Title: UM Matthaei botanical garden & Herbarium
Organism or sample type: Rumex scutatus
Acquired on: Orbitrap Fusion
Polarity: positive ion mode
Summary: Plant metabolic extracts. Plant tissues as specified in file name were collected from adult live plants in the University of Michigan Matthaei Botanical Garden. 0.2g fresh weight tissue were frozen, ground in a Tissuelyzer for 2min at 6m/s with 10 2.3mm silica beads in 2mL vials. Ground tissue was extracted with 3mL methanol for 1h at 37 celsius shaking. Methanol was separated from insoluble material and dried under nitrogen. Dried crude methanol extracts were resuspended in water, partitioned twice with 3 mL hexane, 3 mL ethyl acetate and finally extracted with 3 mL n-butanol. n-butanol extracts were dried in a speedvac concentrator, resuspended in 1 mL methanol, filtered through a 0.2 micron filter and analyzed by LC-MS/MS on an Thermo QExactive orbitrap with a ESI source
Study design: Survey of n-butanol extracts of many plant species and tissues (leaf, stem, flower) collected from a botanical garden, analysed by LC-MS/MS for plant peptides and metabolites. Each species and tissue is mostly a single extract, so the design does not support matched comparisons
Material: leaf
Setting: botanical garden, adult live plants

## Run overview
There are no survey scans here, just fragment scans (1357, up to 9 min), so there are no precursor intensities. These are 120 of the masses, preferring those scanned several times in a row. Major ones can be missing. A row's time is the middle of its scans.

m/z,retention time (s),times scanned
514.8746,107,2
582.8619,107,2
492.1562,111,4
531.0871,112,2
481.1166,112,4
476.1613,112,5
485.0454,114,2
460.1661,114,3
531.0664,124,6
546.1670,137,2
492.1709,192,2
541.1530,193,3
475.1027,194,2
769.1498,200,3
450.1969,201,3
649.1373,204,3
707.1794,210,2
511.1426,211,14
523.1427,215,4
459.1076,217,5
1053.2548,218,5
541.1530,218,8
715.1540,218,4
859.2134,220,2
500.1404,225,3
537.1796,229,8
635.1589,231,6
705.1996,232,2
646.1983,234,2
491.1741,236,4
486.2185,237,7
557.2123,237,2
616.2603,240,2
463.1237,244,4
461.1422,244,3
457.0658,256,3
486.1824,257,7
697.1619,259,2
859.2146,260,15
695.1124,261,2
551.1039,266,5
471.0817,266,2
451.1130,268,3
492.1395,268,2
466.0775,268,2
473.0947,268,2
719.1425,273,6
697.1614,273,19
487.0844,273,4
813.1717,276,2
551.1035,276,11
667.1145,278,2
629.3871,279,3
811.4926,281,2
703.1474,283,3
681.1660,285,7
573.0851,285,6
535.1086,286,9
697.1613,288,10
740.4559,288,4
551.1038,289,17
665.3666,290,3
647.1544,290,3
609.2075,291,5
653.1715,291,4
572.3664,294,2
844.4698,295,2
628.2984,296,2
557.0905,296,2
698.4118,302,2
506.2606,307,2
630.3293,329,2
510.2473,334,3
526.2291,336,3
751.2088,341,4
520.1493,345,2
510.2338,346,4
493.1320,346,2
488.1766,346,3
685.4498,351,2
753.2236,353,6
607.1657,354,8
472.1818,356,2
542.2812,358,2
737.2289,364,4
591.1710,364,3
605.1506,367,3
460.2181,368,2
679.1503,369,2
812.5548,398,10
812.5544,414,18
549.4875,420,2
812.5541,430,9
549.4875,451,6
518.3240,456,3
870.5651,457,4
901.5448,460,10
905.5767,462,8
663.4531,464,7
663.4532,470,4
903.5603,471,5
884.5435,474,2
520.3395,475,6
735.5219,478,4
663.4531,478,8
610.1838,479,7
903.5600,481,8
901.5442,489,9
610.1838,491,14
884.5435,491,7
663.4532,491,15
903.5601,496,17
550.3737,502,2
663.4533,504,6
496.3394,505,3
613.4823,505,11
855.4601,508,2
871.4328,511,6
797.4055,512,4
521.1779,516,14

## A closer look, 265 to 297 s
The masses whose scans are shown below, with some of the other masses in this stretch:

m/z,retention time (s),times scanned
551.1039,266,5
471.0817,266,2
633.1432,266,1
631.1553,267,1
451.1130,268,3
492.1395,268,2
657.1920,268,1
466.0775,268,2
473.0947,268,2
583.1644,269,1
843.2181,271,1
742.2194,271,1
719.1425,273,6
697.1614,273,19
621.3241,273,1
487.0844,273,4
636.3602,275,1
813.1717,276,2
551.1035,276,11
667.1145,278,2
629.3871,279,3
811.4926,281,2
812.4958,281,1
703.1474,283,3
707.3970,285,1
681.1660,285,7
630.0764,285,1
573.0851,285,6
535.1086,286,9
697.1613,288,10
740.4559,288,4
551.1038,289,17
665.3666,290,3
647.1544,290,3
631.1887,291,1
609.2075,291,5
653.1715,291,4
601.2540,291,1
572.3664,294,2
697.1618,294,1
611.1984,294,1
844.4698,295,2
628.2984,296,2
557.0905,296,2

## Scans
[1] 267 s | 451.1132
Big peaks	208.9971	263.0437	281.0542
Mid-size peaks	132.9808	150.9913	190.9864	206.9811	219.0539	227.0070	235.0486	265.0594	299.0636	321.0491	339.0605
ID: Formula candidates: C15H23N4O10S+ 0.10. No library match.

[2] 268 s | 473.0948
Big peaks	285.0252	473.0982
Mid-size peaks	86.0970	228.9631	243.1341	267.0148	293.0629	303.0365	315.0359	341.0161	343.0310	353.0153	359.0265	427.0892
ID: Mass differences fit CH2O2 to 427.0892. Fragments with one fitting formula: 86.0970 C5H12N+. Often a marker: 86.0970 (leucine or isoleucine immonium); isomers are possible. Formula candidates: C21H21N4O5S2+ 0.18; C19H22ClN2O10+ 0.15. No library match.

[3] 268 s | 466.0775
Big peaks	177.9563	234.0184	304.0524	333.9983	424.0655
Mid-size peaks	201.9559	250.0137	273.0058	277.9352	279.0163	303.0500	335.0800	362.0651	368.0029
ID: Formula candidates: C15H22N3O10P2+ 0.13. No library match.

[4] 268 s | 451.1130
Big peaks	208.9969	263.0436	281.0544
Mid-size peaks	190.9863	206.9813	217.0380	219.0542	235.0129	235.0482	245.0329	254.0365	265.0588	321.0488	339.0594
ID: Formula candidates: C16H24N2O11P+ 0.14. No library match.

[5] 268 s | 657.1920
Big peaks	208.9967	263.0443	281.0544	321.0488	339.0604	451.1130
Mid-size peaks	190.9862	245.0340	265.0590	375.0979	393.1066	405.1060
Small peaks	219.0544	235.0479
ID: Tentative composition C34H34NaO12+. This ion alone may not settle the call.

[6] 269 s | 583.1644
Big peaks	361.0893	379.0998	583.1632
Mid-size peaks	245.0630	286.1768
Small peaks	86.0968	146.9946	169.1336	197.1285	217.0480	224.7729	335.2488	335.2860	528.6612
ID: Tentatively COc1cc(C=CC(=O)OC2C(O)C(CO)OC2(CO)OC2OC(COC(C)=O)C(O)C(O)C2O)ccc1O or a related isomer (C24H32O15, [M+Na]+). Class: Cinnamic acids and derivatives.
Annotated peaks: 245.0630: C8H14NaO7+; 361.0893: C16H18NaO8+; 379.0998: C16H20NaO9+; 583.1632: C24H32NaO15+ precursor
Structure candidates for C24H32O15 [M+Na]+, most likely first: COc1cc(C=CC(=O)OC2C(O)C(CO)OC2(CO)OC2OC(COC(C)=O)C(O)C(O)C2O)ccc1O (18%); COc1cc(C=CC(=O)OCC2OC(CO)(OC3OC(COC(C)=O)C(O)C(O)C3O)C(O)C2O)ccc1O (9%); COc1cc(C=CC(=O)OC2C(O)C(CO)OC2(CO)OC2OC(CO)C(O)C(O)C2OC(C)=O)ccc1O (in silico) (6%); something else (67%)

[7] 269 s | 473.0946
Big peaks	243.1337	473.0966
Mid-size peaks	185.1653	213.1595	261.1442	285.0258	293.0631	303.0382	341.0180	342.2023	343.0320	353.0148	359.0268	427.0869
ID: Formula: undetermined. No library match.

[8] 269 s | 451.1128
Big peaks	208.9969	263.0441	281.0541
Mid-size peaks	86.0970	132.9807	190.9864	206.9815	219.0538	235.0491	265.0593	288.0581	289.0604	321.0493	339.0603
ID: Mass differences fit C6H10O5 to 289.0604. Fragments with one fitting formula: 86.0970 C5H12N+. Often a marker: 86.0970 (leucine or isoleucine immonium); isomers are possible. Formula: undetermined. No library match.

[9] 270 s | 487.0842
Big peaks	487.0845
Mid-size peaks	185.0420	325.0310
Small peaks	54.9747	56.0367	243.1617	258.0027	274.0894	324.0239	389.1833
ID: Tentatively Hyperoside, O=c1c(OC2OC(CO)C(O)C(O)C2O)c(-c2ccc(O)c(O)c2)oc2cc(O)cc(O)c12 or a related isomer (C21H20O12, [M+Na]+). Class: Flavonoids.
Annotated peaks: 185.0420: C6H10NaO5+; 324.0239: C15H9NaO7+•; 325.0310: C15H10NaO7+; 487.0845: C21H20NaO12+ precursor

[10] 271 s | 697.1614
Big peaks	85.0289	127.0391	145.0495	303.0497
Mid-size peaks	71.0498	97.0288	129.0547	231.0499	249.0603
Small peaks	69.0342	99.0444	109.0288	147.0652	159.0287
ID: The ion is C30H33O19+. Class: Flavonoids.
Annotated peaks: 69.0342: C4H5O+; 71.0498: C4H7O+; 85.0289: C4H5O2+; 97.0288: C5H5O2+; 99.0444: C5H7O2+; 109.0288: C6H5O2+; 127.0391: C6H7O3+; 129.0547: C6H9O3+; 145.0495: C6H9O4+; 147.0652: C6H11O4+; 159.0287: C6H7O5+; 231.0499: C9H11O7+; 249.0603: C9H13O8+; 303.0497: C15H11O7+

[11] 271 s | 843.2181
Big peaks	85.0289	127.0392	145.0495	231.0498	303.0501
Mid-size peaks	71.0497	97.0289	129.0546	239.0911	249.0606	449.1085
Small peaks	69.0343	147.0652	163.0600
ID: C36H43O23+; most likely C36H42O23 as [M+H]+. No structure assigned.
Annotated peaks: 69.0343: C4H5O+; 71.0497: C4H7O+; 85.0289: C4H5O2+; 97.0289: C5H5O2+; 127.0392: C6H7O3+; 129.0546: C6H9O3+; 145.0495: C6H9O4+; 147.0652: C6H11O4+; 163.0600: C6H11O5+; 231.0498: C9H11O7+; 239.0911: C12H15O5+; 249.0606: C9H13O8+; 303.0501: C15H11O7+; 449.1085: C21H21O11+

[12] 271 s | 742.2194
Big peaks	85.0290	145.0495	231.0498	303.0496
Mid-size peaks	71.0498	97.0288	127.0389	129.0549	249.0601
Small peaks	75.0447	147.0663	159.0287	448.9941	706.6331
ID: Tentative composition C32H40NO19+.
Annotated peaks: 71.0498: C4H7O+; 75.0447: C3H7O2+; 85.0290: C4H5O2+; 97.0288: C5H5O2+; 127.0389: C6H7O3+; 129.0549: C6H9O3+; 145.0495: C6H9O4+; 147.0663: C6H11O4+; 159.0287: C6H7O5+; 231.0498: C9H11O7+; 249.0601: C9H13O8+; 303.0496: C15H11O7+

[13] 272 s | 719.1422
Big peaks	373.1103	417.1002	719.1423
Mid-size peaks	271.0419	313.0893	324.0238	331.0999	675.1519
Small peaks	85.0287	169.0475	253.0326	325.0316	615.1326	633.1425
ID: C30H32NaO19+; most likely C30H32O19 as [M+Na]+. No structure assigned. Class: Flavonoids.
Annotated peaks: 85.0287: C4H5O2+; 253.0326: C9H10NaO7+; 271.0419: C9H12NaO8+; 313.0893: C12H18NaO8+; 324.0238: C15H9NaO7+•; 325.0316: C15H10NaO7+; 331.0999: C12H20NaO9+; 373.1103: C14H22NaO10+; 417.1002: C15H22NaO12+; 633.1425: C27H30NaO16+; 675.1519: C29H32NaO17+; 719.1423: C30H32NaO19+ precursor
Structure candidates for C30H32O19 [M+Na]+, most likely first: Quercetin 3-(6''-malonylneohesperidoside), CC1OC(OC2C(Oc3c(-c4ccc(O)c(O)c4)oc4cc(O)cc(O)c4c3=O)OC(COC(=O)CC(=O)O)C(O)C2O)C(O)C(O)C1O (49%); CC1OC(OCC2OC(Oc3c(-c4ccc(O)c(O)c4)oc4cc(O)cc(O)c4c3=O)C(O)C(OC(=O)CC(=O)O)C2O)C(O)C(O)C1O (19%); something else (32%)

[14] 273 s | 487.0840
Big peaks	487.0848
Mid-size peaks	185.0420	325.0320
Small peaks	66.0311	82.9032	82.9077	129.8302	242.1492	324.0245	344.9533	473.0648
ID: Tentatively Hyperoside, O=c1c(OC2OC(CO)C(O)C(O)C2O)c(-c2ccc(O)c(O)c2)oc2cc(O)cc(O)c12 or a related isomer (C21H20O12, [M+Na]+). Class: Flavonoids.
Annotated peaks: 185.0420: C6H10NaO5+; 324.0245: C15H9NaO7+•; 325.0320: C15H10NaO7+; 487.0848: C21H20NaO12+ precursor

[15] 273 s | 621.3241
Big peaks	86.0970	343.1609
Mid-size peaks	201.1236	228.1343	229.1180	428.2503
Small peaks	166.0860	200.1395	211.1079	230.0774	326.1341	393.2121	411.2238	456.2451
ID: C29H45N6O9+; most likely C29H44N6O9 as [M+H]+. No structure assigned.
Annotated peaks: 86.0970: C5H12N+; 201.1236: C9H17N2O3+; 228.1343: C10H18N3O3+; 229.1180: C10H17N2O4+; 230.0774: C8H12N3O5+; 326.1341: C14H20N3O6+; 343.1609: C14H23N4O6+; 411.2238: C19H31N4O6+; 428.2503: C19H34N5O6+; 456.2451: C20H34N5O7+
Structure candidates for C29H44N6O9 [M+H]+, most likely first: CCC(C)C(NC(=O)C(NC(=O)C(CCC(N)=O)NC(=O)C(N)CC(=O)O)C(C)C)C(=O)NC(Cc1ccccc1)C(=O)O (in silico) (6%); CC(C)CC(NC(=O)C(CC(=O)O)NC(=O)C(CCC(N)=O)NC(=O)C(N)C(C)C)C(=O)NC(Cc1ccccc1)C(=O)O (5%); CCC(C)C(NC(=O)C(NC(=O)C(CC(N)=O)NC(=O)CCC(N)C(=O)O)C(C)C)C(=O)NC(Cc1ccccc1)C(=O)O (in silico) (3%); something else (86%)

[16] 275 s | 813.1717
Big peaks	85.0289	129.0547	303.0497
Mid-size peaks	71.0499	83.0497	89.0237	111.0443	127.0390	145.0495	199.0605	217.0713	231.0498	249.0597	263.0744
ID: C34H37O23+; most likely C34H36O23 as [M+H]+. No structure assigned. Class: Flavonoids.
Annotated peaks: 71.0499: C4H7O+; 83.0497: C5H7O+; 85.0289: C4H5O2+; 89.0237: C3H5O3+; 111.0443: C6H7O2+; 127.0390: C6H7O3+; 129.0547: C6H9O3+; 145.0495: C6H9O4+; 199.0605: C9H11O5+; 217.0713: C9H13O6+; 231.0498: C9H11O7+; 249.0597: C9H13O8+; 303.0497: C15H11O7+

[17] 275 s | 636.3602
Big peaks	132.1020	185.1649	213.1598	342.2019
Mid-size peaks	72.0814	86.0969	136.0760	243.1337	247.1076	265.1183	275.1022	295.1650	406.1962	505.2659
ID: C31H50N5O9+; most likely C31H49N5O9 as [M+H]+. No structure assigned.
Annotated peaks: 72.0814: C4H10N+; 86.0969: C5H12N+; 132.1020: C6H14NO2+; 136.0760: C8H10NO+; 185.1649: C10H21N2O+; 213.1598: C11H21N2O2+; 243.1337: C11H19N2O4+; 247.1076: C13H15N2O3+; 265.1183: C13H17N2O4+; 275.1022: C14H15N2O4+; 295.1650: C15H23N2O4+; 342.2019: C16H28N3O5+; 406.1962: C20H28N3O6+; 505.2659: C25H37N4O7+

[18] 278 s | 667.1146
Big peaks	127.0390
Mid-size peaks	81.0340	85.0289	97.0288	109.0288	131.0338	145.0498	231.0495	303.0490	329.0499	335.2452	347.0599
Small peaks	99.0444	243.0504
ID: Tentative composition C28H27O19+.
Annotated peaks: 81.0340: C5H5O+; 85.0289: C4H5O2+; 97.0288: C5H5O2+; 99.0444: C5H7O2+; 109.0288: C6H5O2+; 127.0390: C6H7O3+; 131.0338: C5H7O4+; 145.0498: C6H9O4+; 231.0495: C9H11O7+; 243.0504: C10H11O7+; 303.0490: C15H11O7+; 329.0499: C13H13O10+; 347.0599: C13H15O11+

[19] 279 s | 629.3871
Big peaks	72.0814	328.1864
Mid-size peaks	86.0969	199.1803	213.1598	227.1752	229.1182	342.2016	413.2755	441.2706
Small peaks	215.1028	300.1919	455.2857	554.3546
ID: C29H53N6O9+; most likely C29H52N6O9 as [M+H]+. No structure assigned.
Annotated peaks: 72.0814: C4H10N+; 86.0969: C5H12N+; 199.1803: C11H23N2O+; 213.1598: C11H21N2O2+; 215.1028: C9H15N2O4+; 227.1752: C12H23N2O2+; 229.1182: C10H17N2O4+; 300.1919: C14H26N3O4+; 328.1864: C15H26N3O5+; 342.2016: C16H28N3O5+; 441.2706: C21H37N4O6+; 455.2857: C22H39N4O6+; 554.3546: C27H48N5O7+

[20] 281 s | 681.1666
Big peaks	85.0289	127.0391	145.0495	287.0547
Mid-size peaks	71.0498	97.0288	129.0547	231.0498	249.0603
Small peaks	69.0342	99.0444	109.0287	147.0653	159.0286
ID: Tentatively Kaempferol 3-(6G-malonylneohesperidoside), CC1OC(OC2C(Oc3c(-c4ccc(O)cc4)oc4cc(O)cc(O)c4c3=O)OC(COC(=O)CC(=O)O)C(O)C2O)C(O)C(O)C1O or a related isomer (C30H32O18, [M+H]+). Class: Flavonoids.
Annotated peaks: 69.0342: C4H5O+; 71.0498: C4H7O+; 85.0289: C4H5O2+; 97.0288: C5H5O2+; 99.0444: C5H7O2+; 109.0287: C6H5O2+; 127.0391: C6H7O3+; 129.0547: C6H9O3+; 145.0495: C6H9O4+; 147.0653: C6H11O4+; 159.0286: C6H7O5+; 231.0498: C9H11O7+; 249.0603: C9H13O8+; 287.0547: C15H11O6+
Structure candidates for C30H32O18 [M+H]+, most likely first: Kaempferol 3-(6G-malonylneohesperidoside), CC1OC(OC2C(Oc3c(-c4ccc(O)cc4)oc4cc(O)cc(O)c4c3=O)OC(COC(=O)CC(=O)O)C(O)C2O)C(O)C(O)C1O (18%); something else (82%)

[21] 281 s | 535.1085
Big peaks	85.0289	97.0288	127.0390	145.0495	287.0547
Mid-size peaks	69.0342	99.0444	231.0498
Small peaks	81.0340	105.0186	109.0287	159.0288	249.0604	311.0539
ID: [M+H]+ of C24H22O14; probably UNII-Y21Y84KXUM, O=C(O)CC(=O)OCC1OC(Oc2c(-c3ccc(O)cc3)oc3cc(O)cc(O)c3c2=O)C(O)C(O)C1O or a near isomer. Class: Flavonoids.
Annotated peaks: 69.0342: C4H5O+; 81.0340: C5H5O+; 85.0289: C4H5O2+; 97.0288: C5H5O2+; 99.0444: C5H7O2+; 105.0186: C3H5O4+; 109.0287: C6H5O2+; 127.0390: C6H7O3+; 145.0495: C6H9O4+; 159.0288: C6H7O5+; 231.0498: C9H11O7+; 249.0604: C9H13O8+; 287.0547: C15H11O6+; 311.0539: C17H11O6+

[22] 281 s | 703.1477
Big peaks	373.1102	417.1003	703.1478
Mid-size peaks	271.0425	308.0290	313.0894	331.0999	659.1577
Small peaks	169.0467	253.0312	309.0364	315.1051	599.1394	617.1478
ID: Elutes with scan 20, and the two masses fit one molecule, C30H32O18, as [M+H]+ there and [M+Na]+ here. The ion is then C30H32NaO18+.
Annotated peaks: 271.0425: C9H12NaO8+; 308.0290: C15H9NaO6+•; 309.0364: C15H10NaO6+; 313.0894: C12H18NaO8+; 315.1051: C12H20NaO8+; 331.0999: C12H20NaO9+; 373.1102: C14H22NaO10+; 417.1003: C15H22NaO12+; 617.1478: C27H30NaO15+; 659.1577: C29H32NaO16+; 703.1478: C30H32NaO18+ precursor
Structure candidates for C30H32O18 [M+Na]+, most likely first: Kaempferol 3-(6G-malonylneohesperidoside), CC1OC(OC2C(Oc3c(-c4ccc(O)cc4)oc4cc(O)cc(O)c4c3=O)OC(COC(=O)CC(=O)O)C(O)C2O)C(O)C(O)C1O (48%); something else (52%)

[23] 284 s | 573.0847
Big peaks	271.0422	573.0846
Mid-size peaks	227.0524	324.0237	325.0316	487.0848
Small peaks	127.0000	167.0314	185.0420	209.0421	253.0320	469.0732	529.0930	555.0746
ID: Tentatively Quercetin 3-O-malonylglucoside, O=C(O)CC(=O)OCC1OC(Oc2c(-c3ccc(O)c(O)c3)oc3cc(O)cc(O)c3c2=O)C(O)C(O)C1O or a related isomer (C24H22O15, [M+Na]+).
Annotated peaks: 167.0314: C6H8NaO4+; 185.0420: C6H10NaO5+; 227.0524: C8H12NaO6+; 271.0422: C9H12NaO8+; 324.0237: C15H9NaO7+•; 325.0316: C15H10NaO7+; 469.0732: C21H18NaO11+; 487.0848: C21H20NaO12+; 529.0930: C23H22NaO13+; 573.0846: C24H22NaO15+ precursor

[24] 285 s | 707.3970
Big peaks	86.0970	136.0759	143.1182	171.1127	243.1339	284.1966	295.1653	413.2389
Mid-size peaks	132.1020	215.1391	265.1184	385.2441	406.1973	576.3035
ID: Tentatively CC(C)CC(N)C(=O)NC(C(=O)NC(CCC(=O)O)C(=O)NC(C)C(=O)NC(CC(C)C)C(=O)NC(Cc1ccc(O)cc1)C(=O)O)C(C)C or a related isomer (C34H54N6O10, [M+H]+).
Annotated peaks: 86.0970: C5H12N+; 132.1020: C6H14NO2+; 136.0759: C8H10NO+; 143.1182: C7H15N2O+; 171.1127: C8H15N2O2+; 215.1391: C10H19N2O3+; 243.1339: C11H19N2O4+; 265.1184: C13H17N2O4+; 284.1966: C14H26N3O3+; 295.1653: C15H23N2O4+; 406.1973: C20H28N3O6+; 576.3035: C28H42N5O8+

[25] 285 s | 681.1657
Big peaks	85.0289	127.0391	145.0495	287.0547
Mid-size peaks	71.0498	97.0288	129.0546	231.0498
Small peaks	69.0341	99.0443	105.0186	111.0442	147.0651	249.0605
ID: Tentatively Kaempferol 3-(6G-malonylneohesperidoside), CC1OC(OC2C(Oc3c(-c4ccc(O)cc4)oc4cc(O)cc(O)c4c3=O)OC(COC(=O)CC(=O)O)C(O)C2O)C(O)C(O)C1O or a related isomer (C30H32O18, [M+H]+). Class: Flavonoids.
Annotated peaks: 69.0341: C4H5O+; 71.0498: C4H7O+; 85.0289: C4H5O2+; 97.0288: C5H5O2+; 99.0443: C5H7O2+; 111.0442: C6H7O2+; 127.0391: C6H7O3+; 129.0546: C6H9O3+; 145.0495: C6H9O4+; 231.0498: C9H11O7+; 249.0605: C9H13O8+; 287.0547: C15H11O6+
Structure candidates for C30H32O18 [M+H]+, most likely first: Kaempferol 3-(6G-malonylneohesperidoside), CC1OC(OC2C(Oc3c(-c4ccc(O)cc4)oc4cc(O)cc(O)c4c3=O)OC(COC(=O)CC(=O)O)C(O)C2O)C(O)C(O)C1O (18%); something else (82%)

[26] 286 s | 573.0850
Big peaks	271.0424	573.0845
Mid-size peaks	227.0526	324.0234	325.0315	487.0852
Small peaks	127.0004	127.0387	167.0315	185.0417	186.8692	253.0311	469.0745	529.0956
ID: Tentatively Quercetin 3-O-malonylglucoside, O=C(O)CC(=O)OCC1OC(Oc2c(-c3ccc(O)c(O)c3)oc3cc(O)cc(O)c3c2=O)C(O)C(O)C1O or a related isomer (C24H22O15, [M+Na]+). Class: Flavonoids.
Annotated peaks: 127.0004: C3H4NaO4+; 167.0315: C6H8NaO4+; 185.0417: C6H10NaO5+; 227.0526: C8H12NaO6+; 253.0311: C9H10NaO7+; 271.0424: C9H12NaO8+; 324.0234: C15H9NaO7+•; 325.0315: C15H10NaO7+; 487.0852: C21H20NaO12+; 529.0956: C23H22NaO13+; 573.0845: C24H22NaO15+ precursor

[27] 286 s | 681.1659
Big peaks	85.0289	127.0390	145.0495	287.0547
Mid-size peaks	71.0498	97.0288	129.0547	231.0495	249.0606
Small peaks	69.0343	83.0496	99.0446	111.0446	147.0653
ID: Tentatively Kaempferol 3-(6G-malonylneohesperidoside), CC1OC(OC2C(Oc3c(-c4ccc(O)cc4)oc4cc(O)cc(O)c4c3=O)OC(COC(=O)CC(=O)O)C(O)C2O)C(O)C(O)C1O or a related isomer (C30H32O18, [M+H]+). Class: Flavonoids.
Annotated peaks: 69.0343: C4H5O+; 71.0498: C4H7O+; 85.0289: C4H5O2+; 97.0288: C5H5O2+; 99.0446: C5H7O2+; 127.0390: C6H7O3+; 129.0547: C6H9O3+; 145.0495: C6H9O4+; 147.0653: C6H11O4+; 231.0495: C9H11O7+; 249.0606: C9H13O8+; 287.0547: C15H11O6+
Structure candidates for C30H32O18 [M+H]+, most likely first: Kaempferol 3-(6G-malonylneohesperidoside), CC1OC(OC2C(Oc3c(-c4ccc(O)cc4)oc4cc(O)cc(O)c4c3=O)OC(COC(=O)CC(=O)O)C(O)C2O)C(O)C(O)C1O (18%); something else (82%)

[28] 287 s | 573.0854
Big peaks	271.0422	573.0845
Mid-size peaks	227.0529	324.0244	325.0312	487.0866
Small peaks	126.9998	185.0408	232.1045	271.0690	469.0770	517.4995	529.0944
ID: Tentatively Quercetin 3-O-malonylglucoside, O=C(O)CC(=O)OCC1OC(Oc2c(-c3ccc(O)c(O)c3)oc3cc(O)cc(O)c3c2=O)C(O)C(O)C1O or a related isomer (C24H22O15, [M+Na]+). Class: Flavonoids.
Annotated peaks: 126.9998: C3H4NaO4+; 227.0529: C8H12NaO6+; 271.0422: C9H12NaO8+; 324.0244: C15H9NaO7+•; 325.0312: C15H10NaO7+; 529.0944: C23H22NaO13+; 573.0845: C24H22NaO15+ precursor

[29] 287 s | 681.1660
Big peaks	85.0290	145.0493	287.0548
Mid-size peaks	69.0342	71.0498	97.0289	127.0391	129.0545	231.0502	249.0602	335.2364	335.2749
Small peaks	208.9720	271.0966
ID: Tentatively Kaempferol 3-(6G-malonylneohesperidoside), CC1OC(OC2C(Oc3c(-c4ccc(O)cc4)oc4cc(O)cc(O)c4c3=O)OC(COC(=O)CC(=O)O)C(O)C2O)C(O)C(O)C1O or a related isomer (C30H32O18, [M+H]+). Class: Flavonoids.
Annotated peaks: 69.0342: C4H5O+; 71.0498: C4H7O+; 85.0290: C4H5O2+; 97.0289: C5H5O2+; 127.0391: C6H7O3+; 129.0545: C6H9O3+; 145.0493: C6H9O4+; 231.0502: C9H11O7+; 249.0602: C9H13O8+; 271.0966: C16H15O4+; 287.0548: C15H11O6+
Structure candidates for C30H32O18 [M+H]+, most likely first: Kaempferol 3-(6G-malonylneohesperidoside), CC1OC(OC2C(Oc3c(-c4ccc(O)cc4)oc4cc(O)cc(O)c4c3=O)OC(COC(=O)CC(=O)O)C(O)C2O)C(O)C(O)C1O (18%); something else (82%)

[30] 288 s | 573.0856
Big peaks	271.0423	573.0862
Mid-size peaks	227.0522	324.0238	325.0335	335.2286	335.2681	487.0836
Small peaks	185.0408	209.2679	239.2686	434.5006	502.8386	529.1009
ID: The ion is C24H22NaO15+. A better scan would help confirm this.
Annotated peaks: 227.0522: C8H12NaO6+; 271.0423: C9H12NaO8+; 324.0238: C15H9NaO7+•; 487.0836: C21H20NaO12+; 573.0862: C24H22NaO15+ precursor
Structure candidates for C24H22O15 [M+Na]+, most likely first: COC(=O)C(=O)OCC1OC(Oc2c(-c3ccc(O)c(O)c3)oc3cc(O)cc(O)c3c2=O)C(O)C(O)C1O (14%); Quercetin 3-O-malonylglucoside, O=C(O)CC(=O)OCC1OC(Oc2c(-c3ccc(O)c(O)c3)oc3cc(O)cc(O)c3c2=O)C(O)C(O)C1O (12%); O=C(O)CC(=O)OC1C(Oc2c(-c3ccc(O)c(O)c3)oc3cc(O)cc(O)c3c2=O)OC(CO)C(O)C1O (5%); O=C(O)CC(=O)OC1C(O)C(CO)OC(Oc2c(-c3ccc(O)c(O)c3)oc3cc(O)cc(O)c3c2=O)C1O (4%); something else (65%)

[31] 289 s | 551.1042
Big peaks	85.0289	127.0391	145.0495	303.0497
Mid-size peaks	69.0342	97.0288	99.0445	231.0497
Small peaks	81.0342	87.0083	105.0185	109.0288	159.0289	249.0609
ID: Comes out with scan 23, and together they fit one molecule, C24H22O15, as [M+Na]+ there and [M+H]+ here. [M+H]+, C24H22O15, O=C(O)CC(=O)OCC1OC(Oc2c(-c3ccc(O)c(O)c3)oc3cc(O)cc(O)c3c2=O)C(O)C(O)C1O, Quercetin 3-O-malonylglucoside [level 2] A positional isomer or stereoisomer could give the same spectrum.
Annotated peaks: 69.0342: C4H5O+; 81.0342: C5H5O+; 85.0289: C4H5O2+; 87.0083: C3H3O3+; 97.0288: C5H5O2+; 99.0445: C5H7O2+; 105.0185: C3H5O4+; 109.0288: C6H5O2+; 127.0391: C6H7O3+; 145.0495: C6H9O4+; 159.0289: C6H7O5+; 231.0497: C9H11O7+; 303.0497: C15H11O7+

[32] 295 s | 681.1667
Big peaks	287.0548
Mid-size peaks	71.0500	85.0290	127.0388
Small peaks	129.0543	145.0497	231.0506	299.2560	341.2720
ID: Tentatively Kaempferol 3-(6G-malonylneohesperidoside), CC1OC(OC2C(Oc3c(-c4ccc(O)cc4)oc4cc(O)cc(O)c4c3=O)OC(COC(=O)CC(=O)O)C(O)C2O)C(O)C(O)C1O or a related isomer (C30H32O18, [M+H]+). Class: Flavonoids.
Annotated peaks: 71.0500: C4H7O+; 85.0290: C4H5O2+; 127.0388: C6H7O3+; 129.0543: C6H9O3+; 145.0497: C6H9O4+; 231.0506: C9H11O7+; 287.0548: C15H11O6+
Structure candidates for C30H32O18 [M+H]+, most likely first: Kaempferol 3-(6G-malonylneohesperidoside), CC1OC(OC2C(Oc3c(-c4ccc(O)cc4)oc4cc(O)cc(O)c4c3=O)OC(COC(=O)CC(=O)O)C(O)C2O)C(O)C(O)C1O (18%); something else (82%)

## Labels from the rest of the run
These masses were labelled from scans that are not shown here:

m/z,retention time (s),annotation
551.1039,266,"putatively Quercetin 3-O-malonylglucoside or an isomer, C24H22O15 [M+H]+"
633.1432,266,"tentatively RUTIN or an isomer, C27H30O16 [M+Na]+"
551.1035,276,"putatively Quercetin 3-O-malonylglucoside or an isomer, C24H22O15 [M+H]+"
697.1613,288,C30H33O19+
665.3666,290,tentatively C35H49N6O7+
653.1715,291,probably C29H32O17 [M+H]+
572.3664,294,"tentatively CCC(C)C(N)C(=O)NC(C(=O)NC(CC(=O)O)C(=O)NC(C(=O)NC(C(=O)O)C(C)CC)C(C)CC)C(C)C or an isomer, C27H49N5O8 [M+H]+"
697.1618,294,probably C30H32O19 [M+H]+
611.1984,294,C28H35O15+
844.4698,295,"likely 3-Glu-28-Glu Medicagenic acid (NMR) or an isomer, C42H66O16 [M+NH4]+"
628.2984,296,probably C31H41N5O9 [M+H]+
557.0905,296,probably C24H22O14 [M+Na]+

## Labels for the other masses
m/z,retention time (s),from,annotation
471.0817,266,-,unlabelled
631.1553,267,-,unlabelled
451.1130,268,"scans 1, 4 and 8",unlabelled
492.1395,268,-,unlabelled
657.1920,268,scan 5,tentatively C34H34NaO12+
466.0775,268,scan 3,unlabelled
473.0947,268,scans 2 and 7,unlabelled
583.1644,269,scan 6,"tentatively COc1cc(C=CC(=O)OC2C(O)C(CO)OC2(CO)OC2OC(COC(C)=O)C(O)C(O)C2O)ccc1O or an isomer, C24H32O15 [M+Na]+"
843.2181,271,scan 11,probably C36H42O23 [M+H]+
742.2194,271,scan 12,tentatively C32H40NO19+
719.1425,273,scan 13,probably C30H32O19 [M+Na]+
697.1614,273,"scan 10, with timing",probably [M+H]+ of the molecule that gives 719.1425 (C30H32O19)
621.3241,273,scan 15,probably C29H44N6O9 [M+H]+
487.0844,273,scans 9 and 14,"tentatively Hyperoside or an isomer, C21H20O12 [M+Na]+"
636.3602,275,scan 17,probably C31H49N5O9 [M+H]+
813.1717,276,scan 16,probably C34H36O23 [M+H]+
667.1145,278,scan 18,tentatively C28H27O19+
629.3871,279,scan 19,probably C29H52N6O9 [M+H]+
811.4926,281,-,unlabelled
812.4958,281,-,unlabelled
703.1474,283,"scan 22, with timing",probably [M+Na]+ of the molecule that gives 681.1660 (tentatively Kaempferol 3-(6G-malonylneohesperidoside) or an isomer)
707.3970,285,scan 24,"tentatively CC(C)CC(N)C(=O)NC(C(=O)NC(CCC(=O)O)C(=O)NC(C)C(=O)NC(CC(C)C)C(=O)NC(Cc1ccc(O)cc1)C(=O)O)C(C)C or an isomer, C34H54N6O10 [M+H]+"
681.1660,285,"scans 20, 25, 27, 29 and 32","tentatively Kaempferol 3-(6G-malonylneohesperidoside) or an isomer, C30H32O18 [M+H]+"
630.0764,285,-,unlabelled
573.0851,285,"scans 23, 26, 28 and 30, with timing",probably [M+Na]+ of the molecule that gives 551.1038 (putatively Quercetin 3-O-malonylglucoside or an isomer)
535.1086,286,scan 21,"likely UNII-Y21Y84KXUM or an isomer, C24H22O14 [M+H]+"
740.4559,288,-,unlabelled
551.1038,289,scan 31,"putatively Quercetin 3-O-malonylglucoside or an isomer, C24H22O15 [M+H]+"
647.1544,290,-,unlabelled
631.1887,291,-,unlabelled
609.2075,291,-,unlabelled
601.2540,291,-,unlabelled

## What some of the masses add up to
- At 273 s, 2 masses probably come from one molecule, C30H32O19: 719.1425 [M+Na]+ and 697.1614 [M+H]+.
- At 285 s, 2 masses probably come from one molecule, tentatively Kaempferol 3-(6G-malonylneohesperidoside) or an isomer (C30H32O18): 681.1660 [M+H]+ and 703.1474 [M+Na]+.
- At 289 s, 2 masses probably come from one molecule, putatively Quercetin 3-O-malonylglucoside or an isomer (C24H22O15): 551.1038 [M+H]+ and 573.0851 [M+Na]+.